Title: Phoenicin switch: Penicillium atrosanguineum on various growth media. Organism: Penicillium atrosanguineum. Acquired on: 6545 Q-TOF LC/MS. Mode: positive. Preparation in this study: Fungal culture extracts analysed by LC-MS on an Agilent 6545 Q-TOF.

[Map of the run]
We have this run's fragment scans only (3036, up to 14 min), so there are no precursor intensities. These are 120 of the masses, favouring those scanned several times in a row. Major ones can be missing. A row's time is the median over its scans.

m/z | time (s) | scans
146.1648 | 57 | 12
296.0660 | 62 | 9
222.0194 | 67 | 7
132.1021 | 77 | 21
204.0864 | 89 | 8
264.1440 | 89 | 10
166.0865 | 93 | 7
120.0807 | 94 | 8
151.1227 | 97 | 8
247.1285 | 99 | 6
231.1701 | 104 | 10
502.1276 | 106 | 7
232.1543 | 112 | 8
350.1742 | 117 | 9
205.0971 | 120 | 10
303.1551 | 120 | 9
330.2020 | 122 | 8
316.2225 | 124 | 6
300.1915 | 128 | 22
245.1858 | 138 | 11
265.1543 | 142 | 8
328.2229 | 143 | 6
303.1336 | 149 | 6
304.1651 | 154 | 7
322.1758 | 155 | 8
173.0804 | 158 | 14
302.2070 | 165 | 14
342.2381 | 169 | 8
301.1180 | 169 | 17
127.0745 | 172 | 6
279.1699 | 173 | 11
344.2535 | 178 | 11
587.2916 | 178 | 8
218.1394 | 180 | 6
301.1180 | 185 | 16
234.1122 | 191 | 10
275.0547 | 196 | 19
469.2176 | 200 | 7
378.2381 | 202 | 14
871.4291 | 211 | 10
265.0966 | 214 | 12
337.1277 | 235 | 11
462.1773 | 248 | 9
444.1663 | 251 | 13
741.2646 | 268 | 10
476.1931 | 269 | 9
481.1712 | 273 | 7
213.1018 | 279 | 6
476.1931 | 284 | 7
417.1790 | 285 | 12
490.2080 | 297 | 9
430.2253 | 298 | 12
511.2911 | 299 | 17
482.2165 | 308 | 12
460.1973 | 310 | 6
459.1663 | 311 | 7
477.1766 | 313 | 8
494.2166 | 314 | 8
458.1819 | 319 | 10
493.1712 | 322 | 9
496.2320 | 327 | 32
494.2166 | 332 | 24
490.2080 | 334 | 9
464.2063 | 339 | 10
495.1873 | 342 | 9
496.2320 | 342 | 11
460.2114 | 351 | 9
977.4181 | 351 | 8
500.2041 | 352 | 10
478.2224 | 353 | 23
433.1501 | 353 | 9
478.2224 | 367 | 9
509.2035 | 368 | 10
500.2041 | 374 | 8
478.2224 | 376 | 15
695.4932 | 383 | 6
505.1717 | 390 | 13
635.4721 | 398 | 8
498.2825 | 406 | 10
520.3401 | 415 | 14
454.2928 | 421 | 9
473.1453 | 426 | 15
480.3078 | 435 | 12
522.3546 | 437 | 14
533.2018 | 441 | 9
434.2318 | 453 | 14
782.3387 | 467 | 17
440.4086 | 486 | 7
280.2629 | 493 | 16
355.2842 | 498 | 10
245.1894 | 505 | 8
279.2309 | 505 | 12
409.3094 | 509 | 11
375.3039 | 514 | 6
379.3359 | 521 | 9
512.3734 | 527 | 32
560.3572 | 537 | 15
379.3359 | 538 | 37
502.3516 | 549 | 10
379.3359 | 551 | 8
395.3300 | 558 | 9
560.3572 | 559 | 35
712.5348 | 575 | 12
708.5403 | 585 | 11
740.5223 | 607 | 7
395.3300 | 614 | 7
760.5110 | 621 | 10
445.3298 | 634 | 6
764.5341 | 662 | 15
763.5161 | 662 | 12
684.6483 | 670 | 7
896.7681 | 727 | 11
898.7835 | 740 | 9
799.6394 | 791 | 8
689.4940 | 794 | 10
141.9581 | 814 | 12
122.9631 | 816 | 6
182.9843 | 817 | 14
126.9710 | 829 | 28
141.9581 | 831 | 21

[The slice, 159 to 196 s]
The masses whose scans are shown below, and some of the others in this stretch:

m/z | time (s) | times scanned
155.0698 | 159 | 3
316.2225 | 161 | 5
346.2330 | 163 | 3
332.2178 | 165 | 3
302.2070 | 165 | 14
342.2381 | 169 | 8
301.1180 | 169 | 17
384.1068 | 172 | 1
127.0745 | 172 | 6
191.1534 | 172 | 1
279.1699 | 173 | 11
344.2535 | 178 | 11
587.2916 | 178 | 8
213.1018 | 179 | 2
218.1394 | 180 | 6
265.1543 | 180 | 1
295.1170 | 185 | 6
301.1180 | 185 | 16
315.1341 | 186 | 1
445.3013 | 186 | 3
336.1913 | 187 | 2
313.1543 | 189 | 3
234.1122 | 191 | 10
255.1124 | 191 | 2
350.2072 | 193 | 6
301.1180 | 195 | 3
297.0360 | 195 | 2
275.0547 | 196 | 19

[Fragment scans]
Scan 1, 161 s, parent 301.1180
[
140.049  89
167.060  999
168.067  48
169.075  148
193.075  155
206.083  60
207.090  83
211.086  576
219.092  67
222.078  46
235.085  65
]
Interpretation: [M+H]+ of C16H16N2O4; best candidate, uncertain: 3,4,5-trihydroxy-1-(9H-pyrido[3,4-b]indol-1-yl)pentan-1-one, O=C(CC(O)C(O)CO)c1nccc2c1[nH]c1ccccc12. Likely class: Harmala alkaloids.
Possible structures for C16H16N2O4 [M+H]+ (probability): 3,4,5-trihydroxy-1-(9H-pyrido[3,4-b]indol-1-yl)pentan-1-one, O=C(CC(O)C(O)CO)c1nccc2c1[nH]c1ccccc12: 52%; none of these: 48%

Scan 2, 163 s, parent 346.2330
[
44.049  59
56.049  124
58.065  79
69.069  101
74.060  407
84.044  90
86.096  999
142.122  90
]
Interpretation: Tentative composition C16H32N3O5+.
Possible structures for C16H31N3O5 [M+H]+ (probability): Ile-Ile-Thr, CCC(C)C(N)C(=O)NC(C(=O)NC(C(=O)O)C(C)O)C(C)CC: 5%; Leu-Thr-Leu, CC(C)CC(N)C(=O)NC(C(=O)NC(CC(C)C)C(=O)O)C(C)O: 5%; Ile-Thr-Ile, CCC(C)C(N)C(=O)NC(C(=O)NC(C(=O)O)C(C)CC)C(C)O: 4%; none of these: 86%

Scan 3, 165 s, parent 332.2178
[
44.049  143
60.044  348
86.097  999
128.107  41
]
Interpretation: C15H30N3O5+; most likely C15H29N3O5 as [M+H]+. No structure assigned. Likely class: Carboxylic acids and derivatives.
Possible structures for C15H29N3O5 [M+H]+ (probability): Ser-Leu-Leu, CC(C)CC(NC(=O)C(CC(C)C)NC(=O)C(N)CO)C(=O)O: 7%; Ser-Leu-Ile, CCC(C)C(NC(=O)C(CC(C)C)NC(=O)C(N)CO)C(=O)O: 6%; Ser-Ile-Leu, CCC(C)C(NC(=O)C(N)CO)C(=O)NC(CC(C)C)C(=O)O: 5%; Ser-Ile-Ile, CCC(C)C(NC(=O)C(NC(=O)C(N)CO)C(C)CC)C(=O)O: 4%; none of these: 78%

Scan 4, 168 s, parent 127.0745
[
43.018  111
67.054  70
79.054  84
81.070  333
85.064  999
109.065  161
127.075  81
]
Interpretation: C7H11O2+; most likely C7H10O2 as [M+H]+. No structure assigned.

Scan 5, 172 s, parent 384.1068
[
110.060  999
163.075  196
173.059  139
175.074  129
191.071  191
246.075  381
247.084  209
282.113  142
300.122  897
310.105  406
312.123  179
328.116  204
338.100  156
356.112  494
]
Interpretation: Ion formula C20H18NO7+; adduct and structure open.

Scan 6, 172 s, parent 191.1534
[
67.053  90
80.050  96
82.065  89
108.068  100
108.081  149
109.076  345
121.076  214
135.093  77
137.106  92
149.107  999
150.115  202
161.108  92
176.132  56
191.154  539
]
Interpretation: Ion formula C12H19N2+; adduct and structure open.

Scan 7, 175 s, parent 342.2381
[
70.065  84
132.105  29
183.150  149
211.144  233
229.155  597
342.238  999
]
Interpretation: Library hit: diprotin A; C17H31N3O4; [M+H]+; CCC(C)C(N)C(=O)N1CCCC1C(=O)NC(C(=O)O)C(C)CC. A positional isomer or stereoisomer could give the same spectrum. Class: Organic acids and derivatives > Carboxylic acids and derivatives.

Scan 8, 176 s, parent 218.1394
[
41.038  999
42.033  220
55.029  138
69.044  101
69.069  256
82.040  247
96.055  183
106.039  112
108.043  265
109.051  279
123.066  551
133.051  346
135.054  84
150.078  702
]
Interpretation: C11H16N5+; most likely C11H15N5 as [M+H]+. No structure assigned. Likely class: Imidazopyrimidines.

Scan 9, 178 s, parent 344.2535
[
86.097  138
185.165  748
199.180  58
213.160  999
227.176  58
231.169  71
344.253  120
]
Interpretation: Tentatively Ile-Val-Leu, CCC(C)C(N)C(=O)NC(C(=O)NC(CC(C)C)C(=O)O)C(C)C or a related isomer (C17H33N3O4, [M+H]+). Likely class: Polypeptides.

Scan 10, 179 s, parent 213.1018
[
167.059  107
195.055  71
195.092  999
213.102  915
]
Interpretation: C13H13N2O+; most likely C13H12N2O as [M+H]+. No structure assigned.
Possible structures for C13H12N2O [M+H]+ (probability): Cordysinin C, CC(O)c1nccc2c1[nH]c1ccccc12: 12%; 2-(9H-beta-Carbolin-1-yl)ethanol, OCCc1nccc2c1[nH]c1ccccc12: 5%; none of these: 83%

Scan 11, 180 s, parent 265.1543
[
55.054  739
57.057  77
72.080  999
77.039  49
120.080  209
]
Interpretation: C14H20N2O3, seen as [M+H]+. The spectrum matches Valylphenylalanine, c1ccccc1CC(NC(=O)C(N)C(C)C)C(=O)O (MSI level 2). Belongs to Organic acids and derivatives > Carboxylic acids and derivatives.

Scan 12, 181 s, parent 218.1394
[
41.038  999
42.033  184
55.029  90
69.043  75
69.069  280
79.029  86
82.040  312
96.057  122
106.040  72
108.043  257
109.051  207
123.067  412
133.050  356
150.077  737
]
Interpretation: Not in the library, but it fragments like N(6)-Endonorbornan-2-yl-9-methyladenine (Cn1cnc2c(NC3CC4CCC3C4)ncnc21) offset by -26.0157 = -C2H2. That gives C11H15N5 ([M+H]+). The scaffold is a hypothesis.

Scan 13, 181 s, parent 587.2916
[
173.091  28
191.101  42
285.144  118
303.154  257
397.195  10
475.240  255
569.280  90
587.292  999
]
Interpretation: C26H43N4O11+; most likely C26H42N4O11 as [M+H]+. No structure assigned. Likely class: Carboxylic acids and derivatives.
Possible structures for C26H42N4O11 [M+H]+ (probability): CC(=O)NC(CCCN(O)C(=O)C=C(C)CCOC(=O)C(CCCN(O)C(=O)C=C(C)CCO)NC(C)=O)C(=O)O (in silico): 21%; none of these: 79%

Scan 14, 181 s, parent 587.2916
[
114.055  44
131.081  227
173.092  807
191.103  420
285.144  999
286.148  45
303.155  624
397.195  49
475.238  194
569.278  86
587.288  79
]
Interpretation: C26H43N4O11+; most likely C26H42N4O11 as [M+H]+. No structure assigned.
Possible structures for C26H42N4O11 [M+H]+ (probability): CC(=O)NC(CCCN(O)C(=O)C=C(C)CCOC(=O)C(CCCN(O)C(=O)C=C(C)CCO)NC(C)=O)C(=O)O (in silico): 22%; none of these: 78%

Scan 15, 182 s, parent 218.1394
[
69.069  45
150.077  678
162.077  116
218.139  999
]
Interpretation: C11H16N5+; most likely C11H15N5 as [M+H]+. No structure assigned.
Possible structures for C11H15N5 [M+H]+ (probability): 9-methyl-N-(3-methylbut-2-enyl)purin-6-amine, CC(C)=CCNc1ncnc2c1ncn2C: 38%; CC(C)=CCNc1ncnc2c1cnn2C: 17%; N-methyl-N-(3-methylbut-2-enyl)-7H-purin-6-amine, CC(C)=CCN(C)c1ncnc2nc[nH]c12: 4%; 7-methyl-N-(3-methylbut-2-enyl)purin-6-amine, CC(C)=CCNc1ncnc2ncn(C)c12: 3%; none of these: 38%

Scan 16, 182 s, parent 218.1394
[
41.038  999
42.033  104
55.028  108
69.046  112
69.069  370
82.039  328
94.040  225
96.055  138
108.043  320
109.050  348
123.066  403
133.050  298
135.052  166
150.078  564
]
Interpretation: C11H16N5+; most likely C11H15N5 as [M+H]+. No structure assigned. Likely class: Imidazopyrimidines.

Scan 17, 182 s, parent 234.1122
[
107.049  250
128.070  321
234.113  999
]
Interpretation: Ion formula C13H16NO3+; adduct and structure open.

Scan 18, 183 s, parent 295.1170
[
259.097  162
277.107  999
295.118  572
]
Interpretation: C15H19O6+; most likely C15H18O6 as [M+H]+. No structure assigned.

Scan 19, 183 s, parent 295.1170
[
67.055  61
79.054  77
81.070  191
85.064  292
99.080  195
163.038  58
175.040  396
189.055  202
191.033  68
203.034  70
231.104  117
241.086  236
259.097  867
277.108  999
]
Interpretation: C15H19O6+; most likely C15H18O6 as [M+H]+. No structure assigned.

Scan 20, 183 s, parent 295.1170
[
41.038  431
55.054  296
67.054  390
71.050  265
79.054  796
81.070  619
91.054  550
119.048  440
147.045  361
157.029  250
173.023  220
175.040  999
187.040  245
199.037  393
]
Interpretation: C15H19O6+; most likely C15H18O6 as [M+H]+. No structure assigned.

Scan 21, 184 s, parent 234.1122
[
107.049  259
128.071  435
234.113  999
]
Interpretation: Tentative composition C13H16NO3+.

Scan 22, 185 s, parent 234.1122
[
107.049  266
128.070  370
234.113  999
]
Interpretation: Ion formula C13H16NO3+; adduct and structure open.

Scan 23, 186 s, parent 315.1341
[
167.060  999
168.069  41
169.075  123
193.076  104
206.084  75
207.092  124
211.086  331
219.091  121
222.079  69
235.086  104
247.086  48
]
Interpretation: C17H19N2O4+; most likely C17H18N2O4 as [M+H]+. No structure assigned. Likely class: Harmala alkaloids.
Possible structures for C17H18N2O4 [M+H]+ (probability): COC(CC(=O)c1nccc2c1[nH]c1ccccc12)C(O)CO (in silico): 12%; COC(CO)C(O)CC(=O)c1nccc2c1[nH]c1ccccc12 (in silico): 4%; none of these: 84%

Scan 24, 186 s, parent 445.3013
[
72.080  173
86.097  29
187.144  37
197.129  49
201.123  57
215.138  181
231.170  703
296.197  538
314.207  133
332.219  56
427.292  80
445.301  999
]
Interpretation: C21H41N4O6+; most likely C21H40N4O6 as [M+H]+. No structure assigned.
Possible structures for C21H40N4O6 [M+H]+ (probability): CC(C)CC(N)C(=O)NC(C(=O)NC(C(=O)NC(CC(C)C)C(=O)O)C(C)C)C(C)O (in silico): 4%; CCC(C)C(N)C(=O)NC(C(=O)NC(C(=O)NC(CC(C)C)C(=O)O)C(C)C)C(C)O (in silico): 3%; CCC(C)C(NC(=O)C(NC(=O)C(NC(=O)C(N)CC(C)C)C(C)O)C(C)C)C(=O)O (in silico): 3%; none of these: 90%

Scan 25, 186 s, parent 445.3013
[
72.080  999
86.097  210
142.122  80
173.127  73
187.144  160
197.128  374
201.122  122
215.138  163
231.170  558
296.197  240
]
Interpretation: C21H41N4O6+; most likely C21H40N4O6 as [M+H]+. No structure assigned.
Possible structures for C21H40N4O6 [M+H]+ (probability): CC(C)CC(N)C(=O)NC(C(=O)NC(C(=O)NC(CC(C)C)C(=O)O)C(C)C)C(C)O (in silico): 4%; CCC(C)C(N)C(=O)NC(C(=O)NC(C(=O)NC(CC(C)C)C(=O)O)C(C)C)C(C)O (in silico): 3%; CCC(C)C(NC(=O)C(NC(=O)C(NC(=O)C(N)CC(C)C)C(C)O)C(C)C)C(=O)O (in silico): 3%; none of these: 90%

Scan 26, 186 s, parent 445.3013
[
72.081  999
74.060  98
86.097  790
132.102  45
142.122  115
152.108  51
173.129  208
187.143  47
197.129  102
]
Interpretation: C21H41N4O6+; most likely C21H40N4O6 as [M+H]+. No structure assigned.

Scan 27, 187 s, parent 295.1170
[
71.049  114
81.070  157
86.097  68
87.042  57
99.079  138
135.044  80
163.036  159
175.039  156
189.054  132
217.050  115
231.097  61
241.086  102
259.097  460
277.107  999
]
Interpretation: C15H19O6+; most likely C15H18O6 as [M+H]+. No structure assigned.

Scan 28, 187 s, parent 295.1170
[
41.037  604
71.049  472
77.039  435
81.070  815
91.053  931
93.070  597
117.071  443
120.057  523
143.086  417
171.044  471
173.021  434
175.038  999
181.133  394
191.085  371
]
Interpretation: Small ions: 143.086 C11H11+, 93.070 C7H9+, 81.070 C6H9+, 77.039 C6H5+.

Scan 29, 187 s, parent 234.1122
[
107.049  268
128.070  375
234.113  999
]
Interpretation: Ion formula C13H16NO3+; adduct and structure open.

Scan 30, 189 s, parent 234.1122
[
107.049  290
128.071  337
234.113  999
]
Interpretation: Tentative composition C13H16NO3+.

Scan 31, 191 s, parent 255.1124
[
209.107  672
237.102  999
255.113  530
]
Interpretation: C15H15N2O2+; most likely C15H14N2O2 as [M+H]+. No structure assigned.

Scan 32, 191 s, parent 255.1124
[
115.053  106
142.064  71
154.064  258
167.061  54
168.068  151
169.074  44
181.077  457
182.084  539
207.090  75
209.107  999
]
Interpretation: C15H15N2O2+; most likely C15H14N2O2 as [M+H]+. No structure assigned.
Possible structures for C15H14N2O2 [M+H]+ (probability): O=C(O)CCCc1nccc2c1[nH]c1ccccc12 (in silico): 14%; CC(Cc1nccc2c1[nH]c1ccccc12)C(=O)O (in silico): 4%; none of these: 82%

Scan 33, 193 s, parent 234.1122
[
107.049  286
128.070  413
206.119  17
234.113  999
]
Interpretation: Ion formula C13H16NO3+; adduct and structure open.

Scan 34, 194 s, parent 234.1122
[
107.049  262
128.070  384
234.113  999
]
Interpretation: Tentative composition C13H16NO3+.

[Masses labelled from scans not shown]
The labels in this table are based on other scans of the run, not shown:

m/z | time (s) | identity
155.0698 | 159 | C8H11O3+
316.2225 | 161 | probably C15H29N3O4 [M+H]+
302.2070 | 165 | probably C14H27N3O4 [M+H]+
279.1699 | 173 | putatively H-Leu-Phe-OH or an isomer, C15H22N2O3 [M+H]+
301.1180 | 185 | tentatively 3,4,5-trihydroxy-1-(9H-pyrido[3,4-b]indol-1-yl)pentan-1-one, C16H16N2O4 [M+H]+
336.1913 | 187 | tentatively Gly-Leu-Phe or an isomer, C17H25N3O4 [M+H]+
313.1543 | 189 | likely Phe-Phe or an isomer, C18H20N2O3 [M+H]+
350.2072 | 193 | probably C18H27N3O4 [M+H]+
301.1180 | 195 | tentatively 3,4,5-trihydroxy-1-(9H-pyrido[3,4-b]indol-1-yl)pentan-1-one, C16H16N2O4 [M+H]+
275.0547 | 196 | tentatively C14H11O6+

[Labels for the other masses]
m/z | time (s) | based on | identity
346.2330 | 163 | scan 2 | tentatively C16H32N3O5+
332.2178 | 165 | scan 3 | probably C15H29N3O5 [M+H]+
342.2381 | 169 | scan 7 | putatively diprotin A or an isomer, C17H31N3O4 [M+H]+
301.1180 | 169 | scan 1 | tentatively 3,4,5-trihydroxy-1-(9H-pyrido[3,4-b]indol-1-yl)pentan-1-one, C16H16N2O4 [M+H]+
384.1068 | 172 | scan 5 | C20H18NO7+
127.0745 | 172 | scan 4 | probably C7H10O2 [M+H]+
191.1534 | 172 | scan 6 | C12H19N2+
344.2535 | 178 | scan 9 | tentatively Ile-Val-Leu or an isomer, C17H33N3O4 [M+H]+
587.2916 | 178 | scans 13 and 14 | probably C26H42N4O11 [M+H]+
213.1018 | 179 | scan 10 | probably C13H12N2O [M+H]+
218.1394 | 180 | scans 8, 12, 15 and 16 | probably C11H15N5 [M+H]+
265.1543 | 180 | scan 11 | putatively Valylphenylalanine, C14H20N2O3 [M+H]+
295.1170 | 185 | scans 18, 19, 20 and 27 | probably C15H18O6 [M+H]+
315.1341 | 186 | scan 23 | probably C17H18N2O4 [M+H]+
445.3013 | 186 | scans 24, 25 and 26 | probably C21H40N4O6 [M+H]+
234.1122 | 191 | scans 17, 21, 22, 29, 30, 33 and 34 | C13H16NO3+
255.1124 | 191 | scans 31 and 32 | probably C15H14N2O2 [M+H]+
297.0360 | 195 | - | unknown